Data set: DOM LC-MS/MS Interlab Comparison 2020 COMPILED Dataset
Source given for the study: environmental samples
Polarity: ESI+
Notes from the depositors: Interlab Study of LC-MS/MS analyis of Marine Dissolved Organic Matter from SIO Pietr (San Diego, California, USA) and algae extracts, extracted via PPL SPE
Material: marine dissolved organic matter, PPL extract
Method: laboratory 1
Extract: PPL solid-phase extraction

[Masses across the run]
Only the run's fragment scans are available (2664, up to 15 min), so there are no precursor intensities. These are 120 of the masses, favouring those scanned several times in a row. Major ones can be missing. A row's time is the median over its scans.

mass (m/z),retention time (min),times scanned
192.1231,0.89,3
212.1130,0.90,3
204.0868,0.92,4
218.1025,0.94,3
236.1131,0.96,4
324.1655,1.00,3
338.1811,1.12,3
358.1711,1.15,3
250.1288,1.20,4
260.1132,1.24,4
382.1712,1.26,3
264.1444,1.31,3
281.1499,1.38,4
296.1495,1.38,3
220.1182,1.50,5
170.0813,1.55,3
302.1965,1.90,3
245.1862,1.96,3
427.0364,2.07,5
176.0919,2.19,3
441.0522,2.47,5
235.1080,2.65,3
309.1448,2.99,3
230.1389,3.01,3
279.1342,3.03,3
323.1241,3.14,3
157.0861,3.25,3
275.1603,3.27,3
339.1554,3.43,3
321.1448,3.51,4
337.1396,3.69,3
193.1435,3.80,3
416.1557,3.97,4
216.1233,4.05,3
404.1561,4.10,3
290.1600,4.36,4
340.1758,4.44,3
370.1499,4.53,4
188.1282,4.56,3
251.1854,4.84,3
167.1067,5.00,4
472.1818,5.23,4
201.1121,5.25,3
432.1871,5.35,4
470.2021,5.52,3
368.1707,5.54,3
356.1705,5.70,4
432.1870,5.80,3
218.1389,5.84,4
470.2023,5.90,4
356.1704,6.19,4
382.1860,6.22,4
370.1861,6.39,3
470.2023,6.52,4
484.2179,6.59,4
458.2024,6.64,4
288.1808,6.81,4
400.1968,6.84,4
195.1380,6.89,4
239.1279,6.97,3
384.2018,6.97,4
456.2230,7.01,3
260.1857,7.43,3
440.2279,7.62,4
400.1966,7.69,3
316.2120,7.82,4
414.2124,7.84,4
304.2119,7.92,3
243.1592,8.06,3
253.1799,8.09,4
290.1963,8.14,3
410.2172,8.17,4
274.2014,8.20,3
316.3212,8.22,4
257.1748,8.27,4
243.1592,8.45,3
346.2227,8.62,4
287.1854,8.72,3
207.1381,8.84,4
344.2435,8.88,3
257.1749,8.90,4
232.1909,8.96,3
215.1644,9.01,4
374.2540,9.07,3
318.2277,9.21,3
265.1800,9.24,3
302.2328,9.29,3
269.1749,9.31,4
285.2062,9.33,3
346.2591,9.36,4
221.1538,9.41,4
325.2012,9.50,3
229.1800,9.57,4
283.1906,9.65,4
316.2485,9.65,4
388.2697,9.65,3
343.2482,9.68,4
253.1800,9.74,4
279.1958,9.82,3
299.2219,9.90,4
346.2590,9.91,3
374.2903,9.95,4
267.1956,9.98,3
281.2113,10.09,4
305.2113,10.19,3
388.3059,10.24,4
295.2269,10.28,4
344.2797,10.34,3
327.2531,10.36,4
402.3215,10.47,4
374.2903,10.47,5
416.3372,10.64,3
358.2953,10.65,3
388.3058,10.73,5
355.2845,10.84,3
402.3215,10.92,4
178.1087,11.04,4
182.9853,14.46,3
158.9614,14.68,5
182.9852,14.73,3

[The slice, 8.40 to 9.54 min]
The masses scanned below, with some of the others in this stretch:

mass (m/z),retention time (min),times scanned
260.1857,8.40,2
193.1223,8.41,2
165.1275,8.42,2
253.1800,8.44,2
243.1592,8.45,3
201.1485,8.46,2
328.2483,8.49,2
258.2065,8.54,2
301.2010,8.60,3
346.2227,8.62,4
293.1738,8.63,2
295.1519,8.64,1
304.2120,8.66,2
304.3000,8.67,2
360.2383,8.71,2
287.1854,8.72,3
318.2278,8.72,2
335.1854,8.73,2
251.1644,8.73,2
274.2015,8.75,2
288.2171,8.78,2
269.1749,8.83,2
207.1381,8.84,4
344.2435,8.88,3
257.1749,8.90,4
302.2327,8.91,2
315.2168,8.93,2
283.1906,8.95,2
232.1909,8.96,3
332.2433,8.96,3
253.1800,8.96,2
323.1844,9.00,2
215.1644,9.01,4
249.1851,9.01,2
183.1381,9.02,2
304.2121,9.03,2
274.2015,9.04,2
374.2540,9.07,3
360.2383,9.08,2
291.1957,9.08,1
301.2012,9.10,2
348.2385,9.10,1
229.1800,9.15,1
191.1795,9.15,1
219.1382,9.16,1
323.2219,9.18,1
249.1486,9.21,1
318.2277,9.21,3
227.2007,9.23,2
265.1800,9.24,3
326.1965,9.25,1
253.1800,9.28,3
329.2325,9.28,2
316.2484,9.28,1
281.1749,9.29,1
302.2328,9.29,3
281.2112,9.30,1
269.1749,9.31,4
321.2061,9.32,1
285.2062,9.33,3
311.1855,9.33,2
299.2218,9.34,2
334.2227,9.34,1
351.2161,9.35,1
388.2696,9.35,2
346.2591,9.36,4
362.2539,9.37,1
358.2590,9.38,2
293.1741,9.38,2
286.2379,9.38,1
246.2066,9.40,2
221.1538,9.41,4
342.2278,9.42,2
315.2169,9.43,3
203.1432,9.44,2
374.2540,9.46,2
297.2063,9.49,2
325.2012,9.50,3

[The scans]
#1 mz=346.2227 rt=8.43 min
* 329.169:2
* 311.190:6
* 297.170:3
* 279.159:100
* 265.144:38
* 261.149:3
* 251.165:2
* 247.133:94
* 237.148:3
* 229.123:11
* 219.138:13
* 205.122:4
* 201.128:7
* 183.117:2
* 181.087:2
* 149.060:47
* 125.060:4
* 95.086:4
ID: Ion C17H32NO6+, likely [M+NH4]+ of C17H28O6; structure open.
Annotated peaks:
  279.159: C16H23O4+
  265.144: C15H21O4+
  247.133: C15H19O3+
  229.123: C15H17O2+
  219.138: C14H19O2+
  201.128: C14H17O+
  149.060: C9H9O2+
  125.060: C7H9O2+

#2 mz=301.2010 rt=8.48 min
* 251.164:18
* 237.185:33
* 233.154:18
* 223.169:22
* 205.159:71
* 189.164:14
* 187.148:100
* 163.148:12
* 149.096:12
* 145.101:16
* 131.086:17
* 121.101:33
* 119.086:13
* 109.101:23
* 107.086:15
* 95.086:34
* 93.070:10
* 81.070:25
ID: Ion C16H29O5+, likely [M+H]+ of C16H28O5; structure open.
Annotated peaks:
  251.164: C15H23O3+
  237.185: C15H25O2+ (loss of CH2O2 + H2O)
  233.154: C15H21O2+
  223.169: C14H23O2+ (loss of C2H6O3)
  205.159: C14H21O+
  189.164: C14H21+
  187.148: C14H19+
  163.148: C12H19+ (loss of C4H10O5)
  149.096: C10H13O+
  145.101: C11H13+
  131.086: C10H11+
  121.101: C9H13+ (loss of C7H16O5)
  119.086: C9H11+
  109.101: C8H13+ (loss of C8H16O5)
  107.086: C8H11+ (loss of C8H18O5)
  95.086: C7H11+
  93.070: C7H9+
  81.070: C6H9+

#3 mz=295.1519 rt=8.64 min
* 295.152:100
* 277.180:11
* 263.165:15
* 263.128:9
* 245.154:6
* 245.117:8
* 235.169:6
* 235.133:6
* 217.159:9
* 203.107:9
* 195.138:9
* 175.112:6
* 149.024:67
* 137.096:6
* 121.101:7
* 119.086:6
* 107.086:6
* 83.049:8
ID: The ion is C14H24NaO5+. This ion alone may not settle the call.

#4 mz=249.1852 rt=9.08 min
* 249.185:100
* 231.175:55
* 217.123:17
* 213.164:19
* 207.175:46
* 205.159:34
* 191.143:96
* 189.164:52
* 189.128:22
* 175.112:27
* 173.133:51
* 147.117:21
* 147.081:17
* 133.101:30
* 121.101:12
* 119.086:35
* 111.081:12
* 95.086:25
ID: The ion is C16H25O2+.
Annotated peaks:
  249.185: C16H25O2+ (precursor)
  231.175: C16H23O+ (loss of H2O)
  213.164: C16H21+ (loss of 2 H2O)
  207.175: C14H23O+ (loss of C2H2O)
  205.159: C14H21O+ (loss of C2H4O)
  191.143: C13H19O+ (loss of C3H6O)
  189.164: C14H21+ (loss of C2H4O2)
  189.128: C13H17O+ (loss of C3H8O)
  175.112: C12H15O+ (loss of C4H10O)
  173.133: C13H17+ (loss of C3H8O2)
  147.117: C11H15+ (loss of C5H10O2)
  147.081: C10H11O+ (loss of C6H14O)
  133.101: C10H13+ (loss of C6H12O2)
  121.101: C9H13+ (loss of C7H12O2)
  119.086: C9H11+ (loss of C7H14O2)
  111.081: C7H11O+ (loss of C9H14O)
  95.086: C7H11+ (loss of C9H14O2)

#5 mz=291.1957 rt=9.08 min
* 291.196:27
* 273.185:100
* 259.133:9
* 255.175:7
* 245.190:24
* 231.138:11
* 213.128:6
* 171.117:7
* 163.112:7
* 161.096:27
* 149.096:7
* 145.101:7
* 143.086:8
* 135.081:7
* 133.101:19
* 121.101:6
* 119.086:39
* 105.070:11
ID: The ion is C18H27O3+.
Annotated peaks:
  291.196: C18H27O3+ (precursor)
  273.185: C18H25O2+ (loss of H2O)
  255.175: C18H23O+ (loss of 2 H2O)
  245.190: C17H25O+ (loss of CH2O2)
  231.138: C15H19O2+ (loss of C3H8O)
  213.128: C15H17O+
  171.117: C13H15+ (loss of C5H12O3)
  163.112: C11H15O+ (loss of C7H12O2)
  161.096: C11H13O+ (loss of C7H14O2)
  149.096: C10H13O+ (loss of C8H14O2)
  145.101: C11H13+ (loss of C7H14O3)
  143.086: C11H11+ (loss of C7H16O3)
  135.081: C9H11O+ (loss of C9H16O2)
  133.101: C10H13+ (loss of C8H14O3)
  121.101: C9H13+ (loss of C9H14O3)
  119.086: C9H11+ (loss of C9H16O3)
  105.070: C8H9+ (loss of C10H18O3)

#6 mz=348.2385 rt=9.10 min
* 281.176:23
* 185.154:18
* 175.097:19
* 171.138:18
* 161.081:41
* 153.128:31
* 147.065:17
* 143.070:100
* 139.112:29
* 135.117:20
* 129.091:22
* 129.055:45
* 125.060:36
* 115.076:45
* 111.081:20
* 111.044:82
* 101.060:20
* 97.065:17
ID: Ion C17H34NO6+, likely [M+NH4]+ of C17H30O6; structure open. Likely class: Fatty Acyls.
Annotated peaks:
  281.176: C16H25O4+
  185.154: C11H21O2+ (loss of C6H13NO4)
  175.097: C8H15O4+ (loss of C9H19NO2)
  171.138: C10H19O2+ (loss of C7H15NO4)
  161.081: C7H13O4+ (loss of C10H21NO2)
  153.128: C10H17O+ (loss of C7H17NO5)
  147.065: C6H11O4+
  143.070: C7H11O3+
  139.112: C9H15O+
  135.117: C10H15+
  129.091: C7H13O2+
  129.055: C6H9O3+
  125.060: C7H9O2+
  115.076: C6H11O2+
  111.081: C7H11O+
  111.044: C6H7O2+
  101.060: C5H9O2+
  97.065: C6H9O+

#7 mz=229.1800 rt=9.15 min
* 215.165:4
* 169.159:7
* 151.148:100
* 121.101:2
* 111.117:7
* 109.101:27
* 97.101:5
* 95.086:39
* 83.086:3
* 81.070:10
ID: Ion C13H25O3+, likely [M+H]+ of C13H24O3; structure open.
Annotated peaks:
  215.165: C12H23O3+ (loss of CH2)
  169.159: C11H21O+ (loss of C2H4O2)
  151.148: C11H19+ (loss of C2H6O3)
  111.117: C8H15+ (loss of C5H10O3)
  109.101: C8H13+ (loss of C5H12O3)
  97.101: C7H13+ (loss of C6H12O3)
  95.086: C7H11+ (loss of C6H14O3)
  81.070: C6H9+ (loss of C7H16O3)

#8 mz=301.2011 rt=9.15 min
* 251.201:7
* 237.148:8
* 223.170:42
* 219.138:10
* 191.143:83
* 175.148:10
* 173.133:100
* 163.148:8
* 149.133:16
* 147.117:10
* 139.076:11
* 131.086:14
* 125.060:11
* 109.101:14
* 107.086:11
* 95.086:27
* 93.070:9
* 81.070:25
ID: Ion C16H29O5+, likely [M+H]+ of C16H28O5; structure open.
Annotated peaks:
  237.148: C14H21O3+
  223.170: C14H23O2+ (loss of C2H6O3)
  219.138: C14H19O2+
  191.143: C13H19O+
  175.148: C13H19+
  173.133: C13H17+
  163.148: C12H19+ (loss of C4H10O5)
  149.133: C11H17+ (loss of C5H12O5)
  147.117: C11H15+
  139.076: C8H11O2+ (loss of C8H18O3)
  131.086: C10H11+
  125.060: C7H9O2+ (loss of C9H20O3)
  109.101: C8H13+ (loss of C8H16O5)
  107.086: C8H11+ (loss of C8H18O5)
  95.086: C7H11+
  93.070: C7H9+
  81.070: C6H9+

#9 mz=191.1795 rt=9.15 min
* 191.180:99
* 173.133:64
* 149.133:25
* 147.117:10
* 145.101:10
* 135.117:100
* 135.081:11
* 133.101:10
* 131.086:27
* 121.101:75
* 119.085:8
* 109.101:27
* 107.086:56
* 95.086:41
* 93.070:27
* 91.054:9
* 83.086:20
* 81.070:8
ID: The ion is C14H23+.
Annotated peaks:
  191.180: C14H23+ (precursor)
  149.133: C11H17+ (loss of C3H6)
  147.117: C11H15+ (loss of C3H8)
  135.117: C10H15+ (loss of C4H8)
  133.101: C10H13+ (loss of C4H10)
  121.101: C9H13+ (loss of C5H10)
  119.085: C9H11+ (loss of C5H12)
  109.101: C8H13+ (loss of C6H10)
  107.086: C8H11+ (loss of C6H12)
  95.086: C7H11+ (loss of C7H12)
  93.070: C7H9+ (loss of C7H14)
  91.054: C7H7+ (loss of C7H16)
  83.086: C6H11+ (loss of C8H12)
  81.070: C6H9+ (loss of C8H14)

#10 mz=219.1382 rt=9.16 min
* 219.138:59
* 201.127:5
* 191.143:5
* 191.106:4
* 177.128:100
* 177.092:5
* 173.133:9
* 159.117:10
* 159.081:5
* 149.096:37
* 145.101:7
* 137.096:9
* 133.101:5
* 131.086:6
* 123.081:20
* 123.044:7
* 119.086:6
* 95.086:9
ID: The ion is C14H19O2+.
Annotated peaks:
  219.138: C14H19O2+ (precursor)
  201.127: C14H17O+ (loss of H2O)
  191.143: C13H19O+ (loss of CO)
  177.128: C12H17O+ (loss of C2H2O)
  177.092: C11H13O2+ (loss of C3H6)
  173.133: C13H17+ (loss of CH2O2)
  159.117: C12H15+ (loss of C2H4O2)
  159.081: C11H11O+ (loss of C3H8O)
  149.096: C10H13O+ (loss of C4H6O)
  145.101: C11H13+ (loss of C3H6O2)
  137.096: C9H13O+ (loss of C5H6O)
  133.101: C10H13+ (loss of C4H6O2)
  131.086: C10H11+ (loss of C4H8O2)
  123.081: C8H11O+ (loss of C6H8O)
  123.044: C7H7O2+ (loss of C7H12)
  119.086: C9H11+ (loss of C5H8O2)
  95.086: C7H11+ (loss of C7H8O2)

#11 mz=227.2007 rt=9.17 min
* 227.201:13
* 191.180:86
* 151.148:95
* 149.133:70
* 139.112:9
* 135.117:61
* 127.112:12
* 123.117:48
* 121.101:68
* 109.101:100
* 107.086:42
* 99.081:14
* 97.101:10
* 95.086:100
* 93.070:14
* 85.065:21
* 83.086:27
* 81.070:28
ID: The ion is C14H27O2+.
Annotated peaks:
  227.201: C14H27O2+ (precursor)
  191.180: C14H23+ (loss of 2 H2O)
  151.148: C11H19+ (loss of C3H8O2)
  149.133: C11H17+
  139.112: C9H15O+ (loss of C5H12O)
  127.112: C8H15O+ (loss of C6H12O)
  123.117: C9H15+ (loss of C5H12O2)
  121.101: C9H13+
  109.101: C8H13+ (loss of C6H14O2)
  107.086: C8H11+
  99.081: C6H11O+ (loss of C8H16O)
  97.101: C7H13+ (loss of C7H14O2)
  95.086: C7H11+ (loss of C7H16O2)
  93.070: C7H9+
  85.065: C5H9O+ (loss of C9H18O)
  83.086: C6H11+ (loss of C8H16O2)
  81.070: C6H9+ (loss of C8H18O2)

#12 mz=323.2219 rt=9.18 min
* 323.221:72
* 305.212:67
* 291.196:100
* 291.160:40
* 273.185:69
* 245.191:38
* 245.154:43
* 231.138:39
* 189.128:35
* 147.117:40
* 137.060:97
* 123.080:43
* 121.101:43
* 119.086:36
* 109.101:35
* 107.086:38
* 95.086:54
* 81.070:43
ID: The ion is C19H31O4+.
Annotated peaks:
  323.221: C19H31O4+ (precursor)
  305.212: C19H29O3+ (loss of H2O)
  291.196: C18H27O3+ (loss of CH4O)
  273.185: C18H25O2+
  245.154: C16H21O2+
  189.128: C13H17O+ (loss of C6H14O3)
  147.117: C11H15+ (loss of C8H16O4)
  137.060: C8H9O2+ (loss of C11H22O2)
  123.080: C8H11O+
  121.101: C9H13+
  119.086: C9H11+
  109.101: C8H13+
  107.086: C8H11+
  95.086: C7H11+
  81.070: C6H9+

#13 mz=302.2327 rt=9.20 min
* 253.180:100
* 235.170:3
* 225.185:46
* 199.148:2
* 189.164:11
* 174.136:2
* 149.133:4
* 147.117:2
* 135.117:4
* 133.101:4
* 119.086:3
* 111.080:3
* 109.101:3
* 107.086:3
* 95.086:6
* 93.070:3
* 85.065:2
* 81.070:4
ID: The ion is C16H32NO4+.
Annotated peaks:
  253.180: C15H25O3+
  225.185: C14H25O2+ (loss of C2H7NO2)
  189.164: C14H21+
  135.117: C10H15+
  95.086: C7H11+
  81.070: C6H9+

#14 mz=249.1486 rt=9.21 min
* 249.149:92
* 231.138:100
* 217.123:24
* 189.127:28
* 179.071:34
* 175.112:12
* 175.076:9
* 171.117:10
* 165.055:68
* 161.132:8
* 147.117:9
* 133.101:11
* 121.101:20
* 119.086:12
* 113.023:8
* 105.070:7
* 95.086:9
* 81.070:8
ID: The ion is C15H21O3+.
Annotated peaks:
  249.149: C15H21O3+ (precursor)
  231.138: C15H19O2+ (loss of H2O)
  217.123: C14H17O2+ (loss of CH4O)
  189.127: C13H17O+ (loss of C2H4O2)
  179.071: C10H11O3+ (loss of C5H10)
  175.112: C12H15O+ (loss of C3H6O2)
  175.076: C11H11O2+ (loss of C4H10O)
  171.117: C13H15+ (loss of C2H6O3)
  165.055: C9H9O3+ (loss of C6H12)
  161.132: C12H17+ (loss of C3H4O3)
  147.117: C11H15+ (loss of C4H6O3)
  133.101: C10H13+ (loss of C5H8O3)
  121.101: C9H13+ (loss of C6H8O3)
  119.086: C9H11+ (loss of C6H10O3)
  113.023: C5H5O3+ (loss of C10H16)
  105.070: C8H9+ (loss of C7H12O3)
  95.086: C7H11+ (loss of C8H10O3)
  81.070: C6H9+ (loss of C9H12O3)

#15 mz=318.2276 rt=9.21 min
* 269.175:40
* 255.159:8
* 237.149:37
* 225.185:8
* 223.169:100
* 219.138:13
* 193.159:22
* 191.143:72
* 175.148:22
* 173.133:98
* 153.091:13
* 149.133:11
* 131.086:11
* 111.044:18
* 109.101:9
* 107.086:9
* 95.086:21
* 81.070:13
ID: The ion is C16H32NO5+.
Annotated peaks:
  269.175: C15H25O4+
  255.159: C14H23O4+
  237.149: C14H21O3+
  225.185: C14H25O2+ (loss of C2H7NO3)
  223.169: C14H23O2+
  219.138: C14H19O2+
  193.159: C13H21O+
  191.143: C13H19O+
  175.148: C13H19+
  173.133: C13H17+
  153.091: C9H13O2+
  149.133: C11H17+
  131.086: C10H11+
  111.044: C6H7O2+
  109.101: C8H13+
  107.086: C8H11+
  95.086: C7H11+
  81.070: C6H9+

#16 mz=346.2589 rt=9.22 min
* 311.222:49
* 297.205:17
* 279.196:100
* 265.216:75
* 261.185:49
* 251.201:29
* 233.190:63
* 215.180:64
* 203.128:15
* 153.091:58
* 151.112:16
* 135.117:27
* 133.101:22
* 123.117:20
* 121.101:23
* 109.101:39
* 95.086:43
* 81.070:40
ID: The ion is C18H36NO5+.
Annotated peaks:
  311.222: C18H31O4+ (loss of H2O + NH3)
  297.205: C17H29O4+
  279.196: C17H27O3+
  265.216: C17H29O2+
  261.185: C17H25O2+
  251.201: C16H27O2+
  233.190: C16H25O+
  215.180: C16H23+
  203.128: C10H19O4+ (loss of C8H17NO)
  153.091: C9H13O2+
  151.112: C10H15O+
  135.117: C10H15+
  133.101: C10H13+
  123.117: C9H15+
  121.101: C9H13+
  109.101: C8H13+
  95.086: C7H11+
  81.070: C6H9+

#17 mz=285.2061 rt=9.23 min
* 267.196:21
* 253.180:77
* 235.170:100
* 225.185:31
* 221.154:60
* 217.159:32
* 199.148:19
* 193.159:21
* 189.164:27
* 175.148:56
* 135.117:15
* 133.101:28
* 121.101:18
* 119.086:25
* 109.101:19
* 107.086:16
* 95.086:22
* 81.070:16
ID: Ion C16H29O4+, likely [M+H]+ of C16H28O4; structure open.
Annotated peaks:
  267.196: C16H27O3+ (loss of H2O)
  253.180: C15H25O3+ (loss of CH4O)
  235.170: C15H23O2+
  225.185: C14H25O2+ (loss of C2H4O2)
  221.154: C14H21O2+
  217.159: C15H21O+
  199.148: C15H19+
  193.159: C13H21O+ (loss of C3H8O3)
  189.164: C14H21+
  175.148: C13H19+
  135.117: C10H15+ (loss of C6H14O4)
  133.101: C10H13+
  121.101: C9H13+ (loss of C7H16O4)
  119.086: C9H11+
  109.101: C8H13+ (loss of C8H16O4)
  107.086: C8H11+ (loss of C8H18O4)
  95.086: C7H11+ (loss of C9H18O4)
  81.070: C6H9+

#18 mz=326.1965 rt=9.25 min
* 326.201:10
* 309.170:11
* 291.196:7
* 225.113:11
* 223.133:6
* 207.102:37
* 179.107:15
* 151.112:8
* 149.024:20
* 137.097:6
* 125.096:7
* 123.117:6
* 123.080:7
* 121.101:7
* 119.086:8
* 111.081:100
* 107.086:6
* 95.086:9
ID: Best ion formula, uncertain: C17H28NO5+.
Annotated peaks:
  309.170: C17H25O5+ (loss of NH3)
  225.113: C12H17O4+ (loss of C5H11NO)
  223.133: C13H19O3+ (loss of C4H9NO2)
  207.102: C12H15O3+ (loss of C5H13NO2)
  179.107: C11H15O2+ (loss of C6H13NO3)
  151.112: C10H15O+ (loss of C7H13NO4)
  149.024: C8H5O3+
  137.097: C9H13O+ (loss of C8H15NO4)
  125.096: C8H13O+
  123.117: C9H15+
  123.080: C8H11O+
  121.101: C9H13+
  119.086: C9H11+
  111.081: C7H11O+
  107.086: C8H11+
  95.086: C7H11+

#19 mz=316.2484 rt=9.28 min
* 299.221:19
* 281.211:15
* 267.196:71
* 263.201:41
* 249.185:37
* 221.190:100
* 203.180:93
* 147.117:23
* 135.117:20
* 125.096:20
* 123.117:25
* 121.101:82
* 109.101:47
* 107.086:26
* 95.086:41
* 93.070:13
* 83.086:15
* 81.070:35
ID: The ion is C17H34NO4+.
Annotated peaks:
  281.211: C17H29O3+ (loss of H2O + NH3)
  267.196: C16H27O3+
  263.201: C17H27O2+ (loss of 2 H2O + NH3)
  249.185: C16H25O2+
  221.190: C15H25O+
  203.180: C15H23+
  147.117: C11H15+
  135.117: C10H15+
  125.096: C8H13O+ (loss of C9H21NO3)
  123.117: C9H15+ (loss of C8H19NO4)
  121.101: C9H13+
  109.101: C8H13+
  107.086: C8H11+
  95.086: C7H11+
  93.070: C7H9+
  83.086: C6H11+
  81.070: C6H9+

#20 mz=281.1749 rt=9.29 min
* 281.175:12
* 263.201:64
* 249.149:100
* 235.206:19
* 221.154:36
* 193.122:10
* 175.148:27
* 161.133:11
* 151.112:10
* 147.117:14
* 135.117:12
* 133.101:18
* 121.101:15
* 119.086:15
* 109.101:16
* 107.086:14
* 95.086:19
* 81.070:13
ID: The ion is C16H25O4+. Likely class: Prenol lipids. May be an in-source fragment.
Annotated peaks:
  281.175: C16H25O4+ (precursor)
  249.149: C15H21O3+ (loss of CH4O)
  221.154: C14H21O2+ (loss of C2H4O2)
  193.122: C12H17O2+ (loss of C4H8O2)
  175.148: C13H19+ (loss of C3H6O4)
  161.133: C12H17+ (loss of C4H8O4)
  151.112: C10H15O+ (loss of C6H10O3)
  147.117: C11H15+ (loss of C5H10O4)
  135.117: C10H15+ (loss of C6H10O4)
  133.101: C10H13+ (loss of C6H12O4)
  121.101: C9H13+ (loss of C7H12O4)
  119.086: C9H11+ (loss of C7H14O4)
  109.101: C8H13+ (loss of C8H12O4)
  107.086: C8H11+ (loss of C8H14O4)
  95.086: C7H11+ (loss of C9H14O4)
  81.070: C6H9+

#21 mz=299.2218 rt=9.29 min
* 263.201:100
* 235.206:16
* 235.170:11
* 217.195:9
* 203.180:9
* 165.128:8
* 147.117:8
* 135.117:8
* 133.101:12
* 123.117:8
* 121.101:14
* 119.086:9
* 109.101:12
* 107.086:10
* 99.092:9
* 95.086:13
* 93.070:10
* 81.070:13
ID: The ion is C17H31O4+.
Annotated peaks:
  263.201: C17H27O2+ (loss of 2 H2O)
  235.206: C16H27O+ (loss of CH2O2 + H2O)
  235.170: C15H23O2+
  217.195: C16H25+
  203.180: C15H23+
  165.128: C11H17O+ (loss of C6H14O3)
  147.117: C11H15+
  135.117: C10H15+ (loss of C7H16O4)
  133.101: C10H13+
  123.117: C9H15+ (loss of C8H16O4)
  121.101: C9H13+ (loss of C8H18O4)
  119.086: C9H11+
  109.101: C8H13+ (loss of C9H18O4)
  107.086: C8H11+ (loss of C9H20O4)
  95.086: C7H11+
  93.070: C7H9+
  81.070: C6H9+

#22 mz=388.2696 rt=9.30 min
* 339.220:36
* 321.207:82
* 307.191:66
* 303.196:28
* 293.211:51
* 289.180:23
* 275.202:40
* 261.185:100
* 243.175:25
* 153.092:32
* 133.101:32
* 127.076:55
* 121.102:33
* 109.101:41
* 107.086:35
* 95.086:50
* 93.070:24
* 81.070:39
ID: Ion C20H38NO6+, likely [M+NH4]+ of C20H34O6; structure open.
Annotated peaks:
  321.207: C19H29O4+
  307.191: C18H27O4+
  303.196: C19H27O3+
  293.211: C18H29O3+
  289.180: C18H25O3+
  275.202: C18H27O2+
  261.185: C17H25O2+
  243.175: C17H23O+
  153.092: C9H13O2+
  133.101: C10H13+
  127.076: C7H11O2+
  121.102: C9H13+
  109.101: C8H13+
  107.086: C8H11+
  95.086: C7H11+
  93.070: C7H9+
  81.070: C6H9+

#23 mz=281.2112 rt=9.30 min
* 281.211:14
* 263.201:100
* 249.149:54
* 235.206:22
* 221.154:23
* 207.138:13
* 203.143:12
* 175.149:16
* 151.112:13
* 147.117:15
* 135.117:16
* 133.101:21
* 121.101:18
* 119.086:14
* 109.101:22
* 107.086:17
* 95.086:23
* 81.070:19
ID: The ion is C17H29O3+.
Annotated peaks:
  281.211: C17H29O3+ (precursor)
  263.201: C17H27O2+ (loss of H2O)
  235.206: C16H27O+ (loss of CH2O2)
  221.154: C14H21O2+ (loss of C3H8O)
  207.138: C13H19O2+ (loss of C4H10O)
  203.143: C14H19O+
  175.149: C13H19+ (loss of C4H10O3)
  151.112: C10H15O+ (loss of C7H14O2)
  147.117: C11H15+ (loss of C6H14O3)
  135.117: C10H15+ (loss of C7H14O3)
  133.101: C10H13+ (loss of C7H16O3)
  121.101: C9H13+ (loss of C8H16O3)
  119.086: C9H11+ (loss of C8H18O3)
  109.101: C8H13+ (loss of C9H16O3)
  107.086: C8H11+ (loss of C9H18O3)
  95.086: C7H11+ (loss of C10H18O3)
  81.070: C6H9+

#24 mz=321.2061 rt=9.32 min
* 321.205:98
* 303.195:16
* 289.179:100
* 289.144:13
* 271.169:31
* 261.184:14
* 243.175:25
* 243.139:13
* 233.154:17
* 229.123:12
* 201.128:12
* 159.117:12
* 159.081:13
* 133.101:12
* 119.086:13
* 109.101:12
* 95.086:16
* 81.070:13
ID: The ion is C19H29O4+. A better scan would help confirm this.
Annotated peaks:
  321.205: C19H29O4+ (precursor)
  303.195: C19H27O3+ (loss of H2O)
  289.179: C18H25O3+ (loss of CH4O)
  271.169: C18H23O2+
  261.184: C17H25O2+ (loss of C2H4O2)
  243.175: C17H23O+ (loss of C2H6O3)
  243.139: C16H19O2+
  233.154: C15H21O2+ (loss of C4H8O2)
  201.128: C14H17O+ (loss of C5H12O3)
  159.117: C12H15+ (loss of C7H14O4)
  159.081: C11H11O+ (loss of C8H18O3)
  133.101: C10H13+ (loss of C9H16O4)
  119.086: C9H11+
  109.101: C8H13+
  95.086: C7H11+
  81.070: C6H9+

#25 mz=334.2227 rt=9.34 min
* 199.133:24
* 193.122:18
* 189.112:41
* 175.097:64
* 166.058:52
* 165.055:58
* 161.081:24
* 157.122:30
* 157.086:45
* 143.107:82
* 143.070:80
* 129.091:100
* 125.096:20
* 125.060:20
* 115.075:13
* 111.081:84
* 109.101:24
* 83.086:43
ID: Ion C16H32NO6+, likely [M+NH4]+ of C16H28O6; structure open.
Annotated peaks:
  199.133: C11H19O3+ (loss of C5H13NO3)
  189.112: C9H17O4+ (loss of C7H15NO2)
  175.097: C8H15O4+ (loss of C8H17NO2)
  165.055: C9H9O3+
  161.081: C7H13O4+ (loss of C9H19NO2)
  157.122: C9H17O2+ (loss of C7H15NO4)
  157.086: C8H13O3+ (loss of C8H19NO3)
  143.107: C8H15O2+ (loss of C8H17NO4)
  143.070: C7H11O3+ (loss of C9H21NO3)
  129.091: C7H13O2+
  125.096: C8H13O+
  125.060: C7H9O2+
  115.075: C6H11O2+
  111.081: C7H11O+
  109.101: C8H13+
  83.086: C6H11+

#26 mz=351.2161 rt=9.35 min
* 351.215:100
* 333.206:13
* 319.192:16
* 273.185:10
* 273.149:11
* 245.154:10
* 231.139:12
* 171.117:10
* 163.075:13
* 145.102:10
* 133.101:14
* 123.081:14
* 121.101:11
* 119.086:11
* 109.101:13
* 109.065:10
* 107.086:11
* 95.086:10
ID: Best ion formula, uncertain: C20H31O5+.
Annotated peaks:
  351.215: C20H31O5+ (precursor)
  333.206: C20H29O4+ (loss of H2O)
  319.192: C19H27O4+ (loss of CH4O)
  273.185: C18H25O2+ (loss of C2H6O3)
  273.149: C17H21O3+
  245.154: C16H21O2+ (loss of C4H10O3)
  231.139: C15H19O2+ (loss of C5H12O3)
  171.117: C13H15+ (loss of C7H16O5)
  163.075: C10H11O2+ (loss of C10H20O3)
  145.102: C11H13+
  133.101: C10H13+
  123.081: C8H11O+
  121.101: C9H13+
  119.086: C9H11+
  109.101: C8H13+
  109.065: C7H9O+
  107.086: C8H11+
  95.086: C7H11+

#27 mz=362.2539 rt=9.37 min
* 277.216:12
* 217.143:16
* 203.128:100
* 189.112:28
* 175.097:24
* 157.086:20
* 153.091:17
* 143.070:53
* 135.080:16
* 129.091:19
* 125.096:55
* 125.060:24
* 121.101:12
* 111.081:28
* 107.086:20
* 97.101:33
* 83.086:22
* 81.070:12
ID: The ion is C18H36NO6+.
Annotated peaks:
  217.143: C11H21O4+ (loss of C7H15NO2)
  203.128: C10H19O4+ (loss of C8H17NO2)
  189.112: C9H17O4+ (loss of C9H19NO2)
  175.097: C8H15O4+ (loss of C10H21NO2)
  157.086: C8H13O3+
  153.091: C9H13O2+
  143.070: C7H11O3+
  135.080: C9H11O+
  129.091: C7H13O2+
  125.096: C8H13O+
  125.060: C7H9O2+
  121.101: C9H13+
  111.081: C7H11O+
  107.086: C8H11+
  97.101: C7H13+
  83.086: C6H11+
  81.070: C6H9+

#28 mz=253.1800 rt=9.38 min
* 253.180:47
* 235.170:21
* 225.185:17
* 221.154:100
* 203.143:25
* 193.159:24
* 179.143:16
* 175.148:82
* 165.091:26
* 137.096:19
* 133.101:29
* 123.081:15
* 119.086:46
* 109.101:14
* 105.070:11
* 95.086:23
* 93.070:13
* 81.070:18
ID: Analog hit: Methyl jasmonate | CCC=CCC1C(=O)CCC1CC(=O)OC | [M+H]+ | delta +28.0313 | +C2H4. That gives C15H24O3 ([M+H]+). Treat the relationship as a lead only.
Annotated peaks:
  253.180: C15H25O3+ (precursor)
  235.170: C15H23O2+ (loss of H2O)
  221.154: C14H21O2+ (loss of CH4O)
  203.143: C14H19O+
  193.159: C13H21O+ (loss of C2H4O2)
  179.143: C12H19O+ (loss of C3H6O2)
  175.148: C13H19+ (loss of C2H6O3)
  165.091: C10H13O2+ (loss of C5H12O)
  137.096: C9H13O+ (loss of C6H12O2)
  133.101: C10H13+ (loss of C5H12O3)
  123.081: C8H11O+ (loss of C7H14O2)
  119.086: C9H11+ (loss of C6H14O3)
  109.101: C8H13+ (loss of C7H12O3)
  105.070: C8H9+ (loss of C7H16O3)
  95.086: C7H11+ (loss of C8H14O3)
  93.070: C7H9+ (loss of C8H16O3)
  81.070: C6H9+ (loss of C9H16O3)

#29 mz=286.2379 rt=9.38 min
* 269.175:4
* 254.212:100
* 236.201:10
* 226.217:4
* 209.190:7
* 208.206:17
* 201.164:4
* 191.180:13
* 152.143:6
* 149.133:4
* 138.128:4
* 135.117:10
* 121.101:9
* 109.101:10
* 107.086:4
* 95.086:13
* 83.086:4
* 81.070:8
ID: The ion is C16H32NO3+.
Annotated peaks:
  254.212: C15H28NO2+ (loss of CH4O)
  236.201: C15H26NO+
  209.190: C14H25O+ (loss of C2H7NO2)
  208.206: C14H26N+ (loss of C2H6O3)
  201.164: C15H21+
  191.180: C14H23+
  152.143: C10H18N+ (loss of C6H14O3)
  138.128: C9H16N+ (loss of C7H16O3)
  135.117: C10H15+
  121.101: C9H13+
  109.101: C8H13+ (loss of C8H19NO3)
  107.086: C8H11+
  95.086: C7H11+ (loss of C9H21NO3)
  83.086: C6H11+
  81.070: C6H9+

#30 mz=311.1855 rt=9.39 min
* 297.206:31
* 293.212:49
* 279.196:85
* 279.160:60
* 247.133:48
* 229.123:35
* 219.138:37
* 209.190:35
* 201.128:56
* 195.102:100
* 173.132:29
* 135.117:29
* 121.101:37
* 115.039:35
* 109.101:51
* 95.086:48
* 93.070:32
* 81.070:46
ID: The ion is C17H27O5+.
Annotated peaks:
  279.160: C16H23O4+ (loss of CH4O)
  247.133: C15H19O3+
  229.123: C15H17O2+
  219.138: C14H19O2+ (loss of C3H8O3)
  209.190: C14H25O+ (loss of C3H2O4)
  201.128: C14H17O+
  195.102: C11H15O3+ (loss of C6H12O2)
  173.132: C13H17+ (loss of C4H10O5)
  135.117: C10H15+ (loss of C7H12O5)
  121.101: C9H13+ (loss of C8H14O5)
  115.039: C5H7O3+ (loss of C12H20O2)
  109.101: C8H13+
  95.086: C7H11+
  93.070: C7H9+
  81.070: C6H9+

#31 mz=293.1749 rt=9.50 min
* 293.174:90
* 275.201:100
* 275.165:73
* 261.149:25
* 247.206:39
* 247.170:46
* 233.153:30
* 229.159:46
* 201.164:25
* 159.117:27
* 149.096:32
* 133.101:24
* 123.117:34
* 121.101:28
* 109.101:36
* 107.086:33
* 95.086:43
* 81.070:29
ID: The ion is C17H25O4+.
Annotated peaks:
  293.174: C17H25O4+ (precursor)
  275.165: C17H23O3+ (loss of H2O)
  261.149: C16H21O3+ (loss of CH4O)
  247.170: C16H23O2+ (loss of CH2O2)
  233.153: C15H21O2+ (loss of C2H4O2)
  229.159: C16H21O+ (loss of CH2O2 + H2O)
  201.164: C15H21+ (loss of C2H4O4)
  159.117: C12H15+ (loss of C5H10O4)
  149.096: C10H13O+ (loss of C7H12O3)
  133.101: C10H13+ (loss of C7H12O4)
  123.117: C9H15+ (loss of C8H10O4)
  121.101: C9H13+ (loss of C8H12O4)
  109.101: C8H13+ (loss of C9H12O4)
  107.086: C8H11+ (loss of C9H14O4)
  95.086: C7H11+ (loss of C10H14O4)
  81.070: C6H9+

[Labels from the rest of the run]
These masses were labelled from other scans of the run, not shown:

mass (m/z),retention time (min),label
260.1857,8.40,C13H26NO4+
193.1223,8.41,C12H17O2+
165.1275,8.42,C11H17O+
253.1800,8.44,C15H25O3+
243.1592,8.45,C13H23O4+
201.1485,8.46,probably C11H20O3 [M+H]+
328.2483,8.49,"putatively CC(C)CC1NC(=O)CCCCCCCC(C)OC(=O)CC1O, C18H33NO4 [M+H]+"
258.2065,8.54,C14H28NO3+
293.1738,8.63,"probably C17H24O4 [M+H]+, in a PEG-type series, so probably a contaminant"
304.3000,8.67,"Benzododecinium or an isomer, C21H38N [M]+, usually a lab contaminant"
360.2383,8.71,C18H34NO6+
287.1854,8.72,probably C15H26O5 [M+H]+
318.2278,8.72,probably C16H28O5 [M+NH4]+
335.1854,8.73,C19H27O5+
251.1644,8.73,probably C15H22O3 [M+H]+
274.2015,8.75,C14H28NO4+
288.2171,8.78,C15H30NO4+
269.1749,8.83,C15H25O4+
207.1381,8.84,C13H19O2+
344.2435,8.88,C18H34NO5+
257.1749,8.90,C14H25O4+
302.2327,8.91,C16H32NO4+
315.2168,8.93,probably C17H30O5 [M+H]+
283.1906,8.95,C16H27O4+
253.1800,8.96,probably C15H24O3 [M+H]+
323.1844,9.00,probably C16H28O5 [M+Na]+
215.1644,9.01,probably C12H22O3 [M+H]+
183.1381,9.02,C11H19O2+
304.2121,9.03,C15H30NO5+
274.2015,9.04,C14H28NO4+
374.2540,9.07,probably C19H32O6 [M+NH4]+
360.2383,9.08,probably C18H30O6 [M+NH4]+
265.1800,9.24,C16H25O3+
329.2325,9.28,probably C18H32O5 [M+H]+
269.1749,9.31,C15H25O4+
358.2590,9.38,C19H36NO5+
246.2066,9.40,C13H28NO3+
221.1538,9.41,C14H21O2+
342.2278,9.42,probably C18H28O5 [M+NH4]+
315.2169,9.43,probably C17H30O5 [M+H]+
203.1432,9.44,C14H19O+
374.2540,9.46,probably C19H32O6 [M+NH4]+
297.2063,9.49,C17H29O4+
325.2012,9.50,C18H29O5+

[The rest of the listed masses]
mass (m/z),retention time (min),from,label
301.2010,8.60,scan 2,probably C16H28O5 [M+H]+
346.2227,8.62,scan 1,probably C17H28O6 [M+NH4]+
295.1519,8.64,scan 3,probably C14H24NaO5+
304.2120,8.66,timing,probably [M+NH4]+ of the molecule that gives 287.1854 (C15H26O5)
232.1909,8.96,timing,probably [M+NH4]+ of the molecule that gives 215.1644 (C12H22O3)
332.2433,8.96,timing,probably [M+NH4]+ of the molecule that gives 315.2168 (C17H30O5)
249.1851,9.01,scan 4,C16H25O2+
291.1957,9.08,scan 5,C18H27O3+
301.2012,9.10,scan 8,probably C16H28O5 [M+H]+
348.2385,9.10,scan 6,probably C17H30O6 [M+NH4]+
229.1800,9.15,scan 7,probably C13H24O3 [M+H]+
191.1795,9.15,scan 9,C14H23+
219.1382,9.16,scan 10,C14H19O2+
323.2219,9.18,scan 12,C19H31O4+
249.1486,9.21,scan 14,"C15H21O3+, in a PEG-type series, so probably a contaminant"
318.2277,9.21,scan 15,C16H32NO5+
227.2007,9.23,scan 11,C14H27O2+
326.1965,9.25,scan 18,tentatively C17H28NO5+
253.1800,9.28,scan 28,probably C15H24O3 [M+H]+
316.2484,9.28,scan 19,C17H34NO4+
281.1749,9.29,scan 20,C16H25O4+
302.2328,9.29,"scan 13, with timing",probably [M+NH4]+ of the molecule that gives 285.2062 (C16H28O4)
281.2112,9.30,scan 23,C17H29O3+
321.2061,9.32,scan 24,probably C19H29O4+
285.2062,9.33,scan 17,probably C16H28O4 [M+H]+
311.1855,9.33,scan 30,C17H27O5+
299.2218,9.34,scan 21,C17H31O4+
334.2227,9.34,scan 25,probably C16H28O6 [M+NH4]+
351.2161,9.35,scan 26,tentatively C20H31O5+
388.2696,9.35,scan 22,probably C20H34O6 [M+NH4]+
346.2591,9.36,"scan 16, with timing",probably [M+NH4]+ of the molecule that gives 329.2325 (C18H32O5)
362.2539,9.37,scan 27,C18H36NO6+
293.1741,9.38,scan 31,"C17H25O4+, in a PEG-type series, so probably a contaminant"
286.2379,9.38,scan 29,C16H32NO3+

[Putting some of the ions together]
- At 8.72 min, 2 masses probably come from one molecule, C15H26O5: 287.1854 [M+H]+ and 304.2120 [M+NH4]+.
- At 8.93 min, 2 masses probably come from one molecule, C17H30O5: 315.2168 [M+H]+ and 332.2433 [M+NH4]+.
- At 9.01 min, 2 masses probably come from one molecule, C12H22O3: 215.1644 [M+H]+ and 232.1909 [M+NH4]+.
- At 9.28 min, 2 masses probably come from one molecule, C18H32O5: 329.2325 [M+H]+ and 346.2591 [M+NH4]+.
- At 9.33 min, 2 masses probably come from one molecule, C16H28O4: 285.2062 [M+H]+ and 302.2328 [M+NH4]+.